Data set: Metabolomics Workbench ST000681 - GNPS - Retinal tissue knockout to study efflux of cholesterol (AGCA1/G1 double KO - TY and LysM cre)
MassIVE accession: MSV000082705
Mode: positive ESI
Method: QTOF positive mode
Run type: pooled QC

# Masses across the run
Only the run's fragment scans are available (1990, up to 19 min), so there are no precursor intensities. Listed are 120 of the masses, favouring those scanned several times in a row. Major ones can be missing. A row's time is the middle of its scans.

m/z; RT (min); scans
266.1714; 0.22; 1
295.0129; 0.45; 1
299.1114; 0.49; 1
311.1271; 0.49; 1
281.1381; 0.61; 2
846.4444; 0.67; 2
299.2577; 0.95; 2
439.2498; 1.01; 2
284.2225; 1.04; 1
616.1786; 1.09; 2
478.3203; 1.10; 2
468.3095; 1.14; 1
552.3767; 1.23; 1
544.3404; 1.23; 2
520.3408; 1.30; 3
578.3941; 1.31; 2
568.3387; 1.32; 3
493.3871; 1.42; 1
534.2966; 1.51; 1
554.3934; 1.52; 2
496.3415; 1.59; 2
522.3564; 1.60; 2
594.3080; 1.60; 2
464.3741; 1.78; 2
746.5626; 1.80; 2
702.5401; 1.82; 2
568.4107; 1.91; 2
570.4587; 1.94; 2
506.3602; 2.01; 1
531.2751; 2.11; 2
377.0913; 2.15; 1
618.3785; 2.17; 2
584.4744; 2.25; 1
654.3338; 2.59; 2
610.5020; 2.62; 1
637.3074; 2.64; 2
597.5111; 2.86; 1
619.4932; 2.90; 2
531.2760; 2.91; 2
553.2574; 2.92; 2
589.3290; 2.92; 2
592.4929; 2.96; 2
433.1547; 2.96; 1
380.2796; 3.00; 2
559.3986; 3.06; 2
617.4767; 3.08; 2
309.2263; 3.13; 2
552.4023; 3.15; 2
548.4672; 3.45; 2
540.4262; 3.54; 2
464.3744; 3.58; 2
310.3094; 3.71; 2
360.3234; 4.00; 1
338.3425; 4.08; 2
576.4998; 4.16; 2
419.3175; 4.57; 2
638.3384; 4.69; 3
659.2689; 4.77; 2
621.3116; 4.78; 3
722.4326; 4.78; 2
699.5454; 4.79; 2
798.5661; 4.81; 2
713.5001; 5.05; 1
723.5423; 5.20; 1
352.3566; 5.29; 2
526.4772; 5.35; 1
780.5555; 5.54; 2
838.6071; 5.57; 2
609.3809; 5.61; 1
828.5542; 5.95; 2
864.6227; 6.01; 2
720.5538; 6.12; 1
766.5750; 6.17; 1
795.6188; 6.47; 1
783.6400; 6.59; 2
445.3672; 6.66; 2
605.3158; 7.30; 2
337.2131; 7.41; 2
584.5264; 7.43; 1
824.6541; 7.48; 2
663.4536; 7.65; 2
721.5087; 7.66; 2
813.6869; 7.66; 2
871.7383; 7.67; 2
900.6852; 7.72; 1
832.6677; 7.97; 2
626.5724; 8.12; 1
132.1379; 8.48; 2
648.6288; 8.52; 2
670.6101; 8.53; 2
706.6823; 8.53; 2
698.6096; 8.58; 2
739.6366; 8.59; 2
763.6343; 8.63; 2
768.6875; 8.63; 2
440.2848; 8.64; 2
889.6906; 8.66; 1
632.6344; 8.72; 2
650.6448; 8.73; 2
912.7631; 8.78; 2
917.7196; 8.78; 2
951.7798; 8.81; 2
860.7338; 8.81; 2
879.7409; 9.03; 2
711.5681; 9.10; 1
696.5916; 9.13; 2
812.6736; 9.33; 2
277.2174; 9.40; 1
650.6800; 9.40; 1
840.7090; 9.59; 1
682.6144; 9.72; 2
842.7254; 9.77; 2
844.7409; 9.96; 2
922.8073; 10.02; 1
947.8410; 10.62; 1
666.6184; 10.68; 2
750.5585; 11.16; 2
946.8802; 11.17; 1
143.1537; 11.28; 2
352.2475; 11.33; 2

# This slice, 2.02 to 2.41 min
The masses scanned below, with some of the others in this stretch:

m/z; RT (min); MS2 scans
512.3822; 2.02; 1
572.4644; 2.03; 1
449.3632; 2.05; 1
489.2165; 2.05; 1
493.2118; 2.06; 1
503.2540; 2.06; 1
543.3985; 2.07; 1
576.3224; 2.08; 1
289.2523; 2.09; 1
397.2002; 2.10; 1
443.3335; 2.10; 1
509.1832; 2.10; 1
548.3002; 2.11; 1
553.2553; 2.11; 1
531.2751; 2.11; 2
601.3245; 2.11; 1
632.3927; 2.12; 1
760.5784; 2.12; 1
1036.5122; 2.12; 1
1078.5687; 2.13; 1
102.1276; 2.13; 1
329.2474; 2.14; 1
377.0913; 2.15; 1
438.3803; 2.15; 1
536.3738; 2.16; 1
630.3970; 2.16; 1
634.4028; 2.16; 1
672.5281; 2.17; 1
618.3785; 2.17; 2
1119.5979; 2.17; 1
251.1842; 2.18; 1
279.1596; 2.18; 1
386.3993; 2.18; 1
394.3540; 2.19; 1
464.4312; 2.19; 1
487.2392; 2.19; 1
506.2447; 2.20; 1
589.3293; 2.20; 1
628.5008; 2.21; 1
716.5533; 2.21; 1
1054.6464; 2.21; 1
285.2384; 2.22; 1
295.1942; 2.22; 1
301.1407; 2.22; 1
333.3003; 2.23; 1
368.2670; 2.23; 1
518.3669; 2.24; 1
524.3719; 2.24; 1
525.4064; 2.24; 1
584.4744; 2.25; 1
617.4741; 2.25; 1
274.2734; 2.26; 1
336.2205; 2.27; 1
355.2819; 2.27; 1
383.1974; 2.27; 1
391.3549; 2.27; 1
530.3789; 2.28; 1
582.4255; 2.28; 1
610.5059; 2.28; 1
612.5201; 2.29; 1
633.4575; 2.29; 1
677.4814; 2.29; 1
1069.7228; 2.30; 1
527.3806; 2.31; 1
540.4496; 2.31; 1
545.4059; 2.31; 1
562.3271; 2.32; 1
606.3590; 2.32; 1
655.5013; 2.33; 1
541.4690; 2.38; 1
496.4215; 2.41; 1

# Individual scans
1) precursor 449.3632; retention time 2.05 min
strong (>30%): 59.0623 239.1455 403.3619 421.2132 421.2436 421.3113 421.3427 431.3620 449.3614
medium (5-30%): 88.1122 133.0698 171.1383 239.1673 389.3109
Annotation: Ion formula probably C28H49O4+. Another ion of the same compound would help confirm this. Much of the strong signal is not assigned to this ion.

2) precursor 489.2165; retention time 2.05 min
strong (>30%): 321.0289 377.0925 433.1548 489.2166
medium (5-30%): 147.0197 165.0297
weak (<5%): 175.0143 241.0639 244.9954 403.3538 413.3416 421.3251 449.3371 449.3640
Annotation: Ion formula probably C23H39O7P2+. Another ion of the same compound would help confirm this. Estimated probability 0.53.
Peak assignments:
489.2166 = C23H39O7P2+ (precursor)
433.1548 = C19H31O7P2+ (C4H8 lost)
377.0925 = C15H23O7P2+
321.0289 = C11H15O7P2+
175.0143 = C6H8O4P+
147.0197 = C5H8O3P+

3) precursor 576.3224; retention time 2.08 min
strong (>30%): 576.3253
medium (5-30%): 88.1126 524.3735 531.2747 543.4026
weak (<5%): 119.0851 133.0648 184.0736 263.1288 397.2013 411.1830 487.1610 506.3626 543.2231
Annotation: Small ions: 119.0851 C9H11+, 88.1126 C5H14N+.

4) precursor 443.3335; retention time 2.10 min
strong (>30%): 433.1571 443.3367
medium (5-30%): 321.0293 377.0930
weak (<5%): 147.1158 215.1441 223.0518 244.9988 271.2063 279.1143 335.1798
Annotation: Ion formula probably C23H48NaO6+. Another ion of the same compound would help confirm this.

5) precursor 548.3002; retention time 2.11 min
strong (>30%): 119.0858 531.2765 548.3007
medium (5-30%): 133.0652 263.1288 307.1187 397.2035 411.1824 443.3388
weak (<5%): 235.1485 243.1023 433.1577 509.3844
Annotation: Ion formula probably C33H42NO6+. Estimated probability 0.90.
Peak assignments:
548.3007 = C33H42NO6+ (precursor)
531.2765 = C33H39O6+ (NH3 lost)
397.2035 = C27H27NO2+•
307.1187 = C16H19O6+
263.1288 = C15H19O4+
235.1485 = C18H19+
133.0652 = C9H9O+
119.0858 = C9H11+

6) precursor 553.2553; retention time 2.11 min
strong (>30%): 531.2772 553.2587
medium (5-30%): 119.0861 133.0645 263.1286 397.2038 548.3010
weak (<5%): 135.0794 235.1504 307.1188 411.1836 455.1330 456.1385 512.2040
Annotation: Ion formula probably C33H38NaO6+. Another ion of the same compound would help confirm this.

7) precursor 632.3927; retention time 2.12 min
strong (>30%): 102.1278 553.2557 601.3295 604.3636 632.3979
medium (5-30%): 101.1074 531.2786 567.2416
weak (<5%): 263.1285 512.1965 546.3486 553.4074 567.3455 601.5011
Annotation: Small ions: 102.1278 C6H16N+, 101.1074 C5H13N2+.

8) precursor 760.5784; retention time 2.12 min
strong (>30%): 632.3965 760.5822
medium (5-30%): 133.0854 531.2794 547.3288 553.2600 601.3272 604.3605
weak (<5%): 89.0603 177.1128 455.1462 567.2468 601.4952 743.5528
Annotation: Ion formula probably C38H82NO13+. The call may need more than this one scan.

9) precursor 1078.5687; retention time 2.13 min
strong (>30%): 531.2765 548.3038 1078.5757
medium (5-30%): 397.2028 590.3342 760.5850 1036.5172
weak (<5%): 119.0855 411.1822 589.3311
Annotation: Ion formula probably C66H80NO12+. Another ion of the same compound would help confirm this. Much of the strong signal is not assigned to this ion.

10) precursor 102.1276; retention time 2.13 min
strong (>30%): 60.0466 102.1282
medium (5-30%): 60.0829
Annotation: Ion formula probably C6H16N+. Much of the strong signal is not assigned to this ion.

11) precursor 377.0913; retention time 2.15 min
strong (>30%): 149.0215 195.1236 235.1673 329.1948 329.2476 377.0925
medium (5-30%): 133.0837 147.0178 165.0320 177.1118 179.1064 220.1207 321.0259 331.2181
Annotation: Precursor loses C4H8 to 321.0259.

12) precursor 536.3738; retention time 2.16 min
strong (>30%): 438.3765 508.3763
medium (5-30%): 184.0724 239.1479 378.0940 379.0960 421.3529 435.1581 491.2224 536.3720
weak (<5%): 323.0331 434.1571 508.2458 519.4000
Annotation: Tentatively the lipid PC O-19:1 (C27H54NO7P, [M+H]+).

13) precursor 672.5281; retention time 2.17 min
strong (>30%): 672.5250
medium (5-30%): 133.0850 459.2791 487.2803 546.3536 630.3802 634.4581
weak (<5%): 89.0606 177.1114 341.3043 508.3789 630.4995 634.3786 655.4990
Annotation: Likely formula C34H70O11 ([M+NH4]+, ion C34H74NO11+).

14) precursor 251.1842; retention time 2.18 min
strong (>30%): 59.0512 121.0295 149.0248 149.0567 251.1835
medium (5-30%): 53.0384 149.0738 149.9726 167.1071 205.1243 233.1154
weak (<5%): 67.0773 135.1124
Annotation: Ion formula probably C12H27O5+. The call may need more than this one scan. Much of the strong signal is not assigned to this ion.

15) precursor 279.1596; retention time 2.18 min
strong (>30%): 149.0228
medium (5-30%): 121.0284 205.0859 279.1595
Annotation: Tentatively Dibutyl phthalate, CCCCOC(=O)c1ccccc1C(=O)OCCCC or a related isomer (C16H22O4, [M+H]+). Estimated probability 0.52.
Peak assignments:
279.1595 = C16H23O4+ (precursor)
205.0859 = C12H13O3+ (C4H10O lost)
149.0228 = C8H5O3+
121.0284 = C7H5O2+
Ranked candidates for C16H22O4 [M+H]+:
41% Dibutyl phthalate, CCCCOC(=O)c1ccccc1C(=O)OCCCC
10% Octyl hydrogen phthalate, CCCCCCCCOC(=O)c1ccccc1C(=O)O
8% Diisobutyl phthalate, CC(C)COC(=O)c1ccccc1C(=O)OCC(C)C
8% Butyl isobutyl phthalate, CCCCOC(=O)c1ccccc1C(=O)OCC(C)C
33% not listed

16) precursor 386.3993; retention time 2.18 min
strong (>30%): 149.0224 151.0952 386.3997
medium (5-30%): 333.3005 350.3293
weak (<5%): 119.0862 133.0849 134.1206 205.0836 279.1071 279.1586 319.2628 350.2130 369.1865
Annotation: Ion formula probably C24H52NO2+. Much of the strong signal is not assigned to this ion.

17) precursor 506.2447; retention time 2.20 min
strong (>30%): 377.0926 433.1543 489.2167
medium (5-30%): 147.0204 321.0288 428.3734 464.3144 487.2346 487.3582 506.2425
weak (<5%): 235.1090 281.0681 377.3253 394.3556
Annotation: Likely formula C23H38O7P2 ([M+NH4]+, ion C23H42NO7P2+). Estimated probability 0.79.
Peak assignments:
506.2425 = C23H42NO7P2+ (precursor)
489.2167 = C23H39O7P2+ (NH3 lost)
433.1543 = C19H31O7P2+ (C4H11N lost)
377.0926 = C15H23O7P2+
321.0288 = C11H15O7P2+
235.1090 = C10H20O4P+
147.0204 = C5H8O3P+
Ranked candidates for C23H38O7P2 [M+NH4]+:
18% CC(C)(C)c1cc(C(C)(C)C)c(OP2OCC3(CO2)COP(=O)(O)OC3)c(C(C)(C)C)c1 (in silico)
82% not listed

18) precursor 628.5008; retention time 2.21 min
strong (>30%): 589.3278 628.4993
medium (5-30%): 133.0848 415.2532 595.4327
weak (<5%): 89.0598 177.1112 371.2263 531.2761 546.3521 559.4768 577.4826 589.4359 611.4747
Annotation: Ion formula C32H70NO10+; adduct and structure open.

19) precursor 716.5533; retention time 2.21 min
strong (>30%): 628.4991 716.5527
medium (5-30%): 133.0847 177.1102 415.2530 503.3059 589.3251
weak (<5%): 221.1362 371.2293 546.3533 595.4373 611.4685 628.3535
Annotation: Ion formula probably C36H78NO12+. The call may need more than this one scan.

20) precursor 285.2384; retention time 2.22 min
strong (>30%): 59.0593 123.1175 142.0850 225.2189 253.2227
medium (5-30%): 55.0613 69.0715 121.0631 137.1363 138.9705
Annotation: Small ions: 123.1175 C9H15+, 59.0593 C2H7N2+.

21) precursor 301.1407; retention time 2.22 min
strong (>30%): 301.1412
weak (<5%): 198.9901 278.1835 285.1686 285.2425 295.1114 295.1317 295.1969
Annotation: Ion formula probably C16H22NaO4+. A better scan would help confirm this.

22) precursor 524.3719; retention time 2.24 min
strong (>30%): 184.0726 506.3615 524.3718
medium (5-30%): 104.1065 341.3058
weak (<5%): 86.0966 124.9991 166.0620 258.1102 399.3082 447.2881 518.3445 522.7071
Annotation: LPC 18:0, C26H54NO7P, [M+H]+; lysophosphatidylcholine by its class-specific fragments. The spectrum gives chain length, not branching or attachment site.
Peak assignments:
524.3718 = C26H55NO7P+ (precursor)
506.3615 = C26H53NO6P+ (H2O lost)
447.2881 = C23H44O6P+
341.3058 = C21H41O3+
258.1102 = C8H21NO6P+
184.0726 = C5H15NO4P+
124.9991 = C2H6O4P+
104.1065 = C5H14NO+
86.0966 = C5H12N+

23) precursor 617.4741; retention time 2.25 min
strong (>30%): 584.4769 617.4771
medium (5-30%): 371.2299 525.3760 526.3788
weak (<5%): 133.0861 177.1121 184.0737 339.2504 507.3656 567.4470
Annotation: Ion formula C36H66NaO6+; adduct and structure open. Another ion of the same compound would help confirm this.

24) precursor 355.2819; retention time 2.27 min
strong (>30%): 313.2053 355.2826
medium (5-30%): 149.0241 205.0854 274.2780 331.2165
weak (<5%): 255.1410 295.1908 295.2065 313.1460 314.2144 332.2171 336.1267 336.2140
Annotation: Ion formula probably C19H40NaO4+. Another ion of the same compound would help confirm this.

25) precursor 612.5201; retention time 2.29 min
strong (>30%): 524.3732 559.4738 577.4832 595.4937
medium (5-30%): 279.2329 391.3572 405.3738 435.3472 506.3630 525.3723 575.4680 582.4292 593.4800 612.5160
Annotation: Likely formula C36H66O6 ([M+NH4]+, ion C36H70NO6+). Estimated probability 0.81.
Peak assignments:
612.5160 = C36H70NO6+ (precursor)
595.4937 = C36H67O6+ (NH3 lost)
577.4832 = C36H65O5+ (H2O + NH3 lost)
559.4738 = C36H63O4+ (2 H2O + NH3 lost)
405.3738 = C27H49O2+
391.3572 = C26H47O2+
279.2329 = C18H31O2+

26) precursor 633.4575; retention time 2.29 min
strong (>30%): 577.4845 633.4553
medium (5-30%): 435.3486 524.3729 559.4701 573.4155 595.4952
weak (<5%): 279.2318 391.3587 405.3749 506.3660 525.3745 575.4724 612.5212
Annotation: Ion formula probably C32H66NaO10+. Another ion of the same compound would help confirm this. Much of the strong signal is not assigned to this ion.

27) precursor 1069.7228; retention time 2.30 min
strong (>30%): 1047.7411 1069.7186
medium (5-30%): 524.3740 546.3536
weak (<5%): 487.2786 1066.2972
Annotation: Elutes with scan 22, and together they fit one molecule, C26H54NO7P, as [M+H]+ there and [2M+Na]+ here. The ion is then C52H108N2NaO14P2+.

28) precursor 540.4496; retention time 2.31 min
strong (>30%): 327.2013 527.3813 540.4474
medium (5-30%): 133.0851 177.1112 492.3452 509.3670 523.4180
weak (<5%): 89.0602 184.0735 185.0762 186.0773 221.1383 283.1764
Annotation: Likely formula C28H58O8 ([M+NH4]+, ion C28H62NO8+).

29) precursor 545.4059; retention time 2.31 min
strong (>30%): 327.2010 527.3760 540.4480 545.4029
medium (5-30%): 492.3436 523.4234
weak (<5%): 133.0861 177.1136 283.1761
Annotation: Comes out with scan 28, and together they fit one molecule, C28H58O8, as [M+NH4]+ there and [M+Na]+ here. So this ion is probably C28H58NaO8+.

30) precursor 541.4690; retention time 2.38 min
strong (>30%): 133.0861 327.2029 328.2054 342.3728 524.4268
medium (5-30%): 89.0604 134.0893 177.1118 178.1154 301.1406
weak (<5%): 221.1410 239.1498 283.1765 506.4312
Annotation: Small ions: 133.0861 C6H13O3+, 89.0604 C4H9O2+.

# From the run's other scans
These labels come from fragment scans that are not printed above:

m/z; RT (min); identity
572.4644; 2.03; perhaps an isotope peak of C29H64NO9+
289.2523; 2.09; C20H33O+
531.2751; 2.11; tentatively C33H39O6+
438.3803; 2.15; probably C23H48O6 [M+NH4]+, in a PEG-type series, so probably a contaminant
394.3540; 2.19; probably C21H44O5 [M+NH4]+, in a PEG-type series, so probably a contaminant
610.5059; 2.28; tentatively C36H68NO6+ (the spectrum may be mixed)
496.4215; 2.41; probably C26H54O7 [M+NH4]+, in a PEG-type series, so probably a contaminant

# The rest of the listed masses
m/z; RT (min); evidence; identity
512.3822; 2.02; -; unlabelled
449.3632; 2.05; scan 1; tentatively C28H49O4+ (the spectrum may be mixed)
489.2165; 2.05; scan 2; tentatively C23H39O7P2+
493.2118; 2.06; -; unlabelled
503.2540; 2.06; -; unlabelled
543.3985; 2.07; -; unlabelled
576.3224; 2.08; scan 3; unlabelled
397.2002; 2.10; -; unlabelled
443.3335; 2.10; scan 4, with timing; probably [M+Na]+ of the molecule that gives 438.3803 (C23H48O6), in a PEG-type series, so probably a contaminant
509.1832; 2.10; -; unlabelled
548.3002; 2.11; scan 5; tentatively C33H42NO6+
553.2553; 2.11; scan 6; tentatively C33H38NaO6+
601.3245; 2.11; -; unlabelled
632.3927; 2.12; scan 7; unlabelled
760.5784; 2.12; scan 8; tentatively C38H82NO13+, in a PEG-type series, so probably a contaminant
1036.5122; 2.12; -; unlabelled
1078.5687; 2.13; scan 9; tentatively C66H80NO12+ (the spectrum may be mixed)
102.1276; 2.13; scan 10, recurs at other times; tentatively C6H16N+ (the spectrum may be mixed) (perhaps background, or a peak's tail)
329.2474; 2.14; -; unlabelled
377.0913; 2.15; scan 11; unlabelled
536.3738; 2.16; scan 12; tentatively PC O-19:1, C27H54NO7P [M+H]+
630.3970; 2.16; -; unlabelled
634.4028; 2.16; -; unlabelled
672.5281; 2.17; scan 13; probably C34H70O11 [M+NH4]+, in a PEG-type series, so probably a contaminant
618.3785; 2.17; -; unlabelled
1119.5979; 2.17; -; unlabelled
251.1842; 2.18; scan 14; tentatively C12H27O5+ (the spectrum may be mixed)
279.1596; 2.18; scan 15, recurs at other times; tentatively Dibutyl phthalate or an isomer, C16H22O4 [M+H]+, usually a lab contaminant (perhaps background, or a peak's tail)
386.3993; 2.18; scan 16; tentatively C24H52NO2+ (the spectrum may be mixed)
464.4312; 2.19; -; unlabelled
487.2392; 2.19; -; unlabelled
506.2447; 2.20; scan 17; probably C23H38O7P2 [M+NH4]+
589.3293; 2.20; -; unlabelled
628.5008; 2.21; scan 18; probably C32H70NO10+, in a PEG-type series, so probably a contaminant
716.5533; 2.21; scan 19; tentatively C36H78NO12+, in a PEG-type series, so probably a contaminant
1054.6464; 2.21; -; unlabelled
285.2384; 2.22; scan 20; unlabelled
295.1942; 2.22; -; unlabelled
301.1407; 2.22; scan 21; tentatively C16H22NaO4+
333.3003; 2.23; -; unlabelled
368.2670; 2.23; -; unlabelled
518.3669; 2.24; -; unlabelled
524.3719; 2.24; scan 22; LPC 18:0, C26H54NO7P [M+H]+
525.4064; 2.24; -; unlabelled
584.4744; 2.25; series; probably a PEG-type polymer or detergent, one of a series 44.026 Da apart in neutral mass
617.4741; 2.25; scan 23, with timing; probably [M+Na]+ of the molecule that gives 612.5201 (C36H66O6)
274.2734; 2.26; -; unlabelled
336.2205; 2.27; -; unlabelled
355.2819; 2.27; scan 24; tentatively C19H40NaO4+
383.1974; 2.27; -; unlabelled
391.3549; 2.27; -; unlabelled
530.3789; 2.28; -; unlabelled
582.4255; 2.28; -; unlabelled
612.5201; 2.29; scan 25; probably C36H66O6 [M+NH4]+
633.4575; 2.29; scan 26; tentatively C32H66NaO10+ (the spectrum may be mixed)
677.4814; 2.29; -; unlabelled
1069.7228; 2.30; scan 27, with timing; probably [2M+Na]+ of the molecule that gives 524.3719 (LPC 18:0)
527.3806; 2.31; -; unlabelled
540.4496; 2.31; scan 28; probably C28H58O8 [M+NH4]+, in a PEG-type series, so probably a contaminant
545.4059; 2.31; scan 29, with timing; probably [M+Na]+ of the molecule that gives 540.4496 (C28H58O8), in a PEG-type series, so probably a contaminant
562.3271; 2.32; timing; probably [M+K]+ of the molecule that gives 524.3719 (LPC 18:0)
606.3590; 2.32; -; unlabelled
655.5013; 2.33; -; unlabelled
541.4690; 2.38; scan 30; unlabelled

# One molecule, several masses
- At 2.15 min, 2 masses probably come from one molecule, C23H48O6, in a PEG-type series, so probably a contaminant: 438.3803 [M+NH4]+ and 443.3335 [M+Na]+.
- At 2.24 min, 3 masses probably come from one molecule, LPC 18:0 (C26H54NO7P): 524.3719 [M+H]+, 562.3271 [M+K]+ and 1069.7228 [2M+Na]+.
- At 2.29 min, 2 masses probably come from one molecule, C36H66O6: 612.5201 [M+NH4]+ and 617.4741 [M+Na]+.
- At 2.31 min, 2 masses probably come from one molecule, C28H58O8, in a PEG-type series, so probably a contaminant: 540.4496 [M+NH4]+ and 545.4059 [M+Na]+.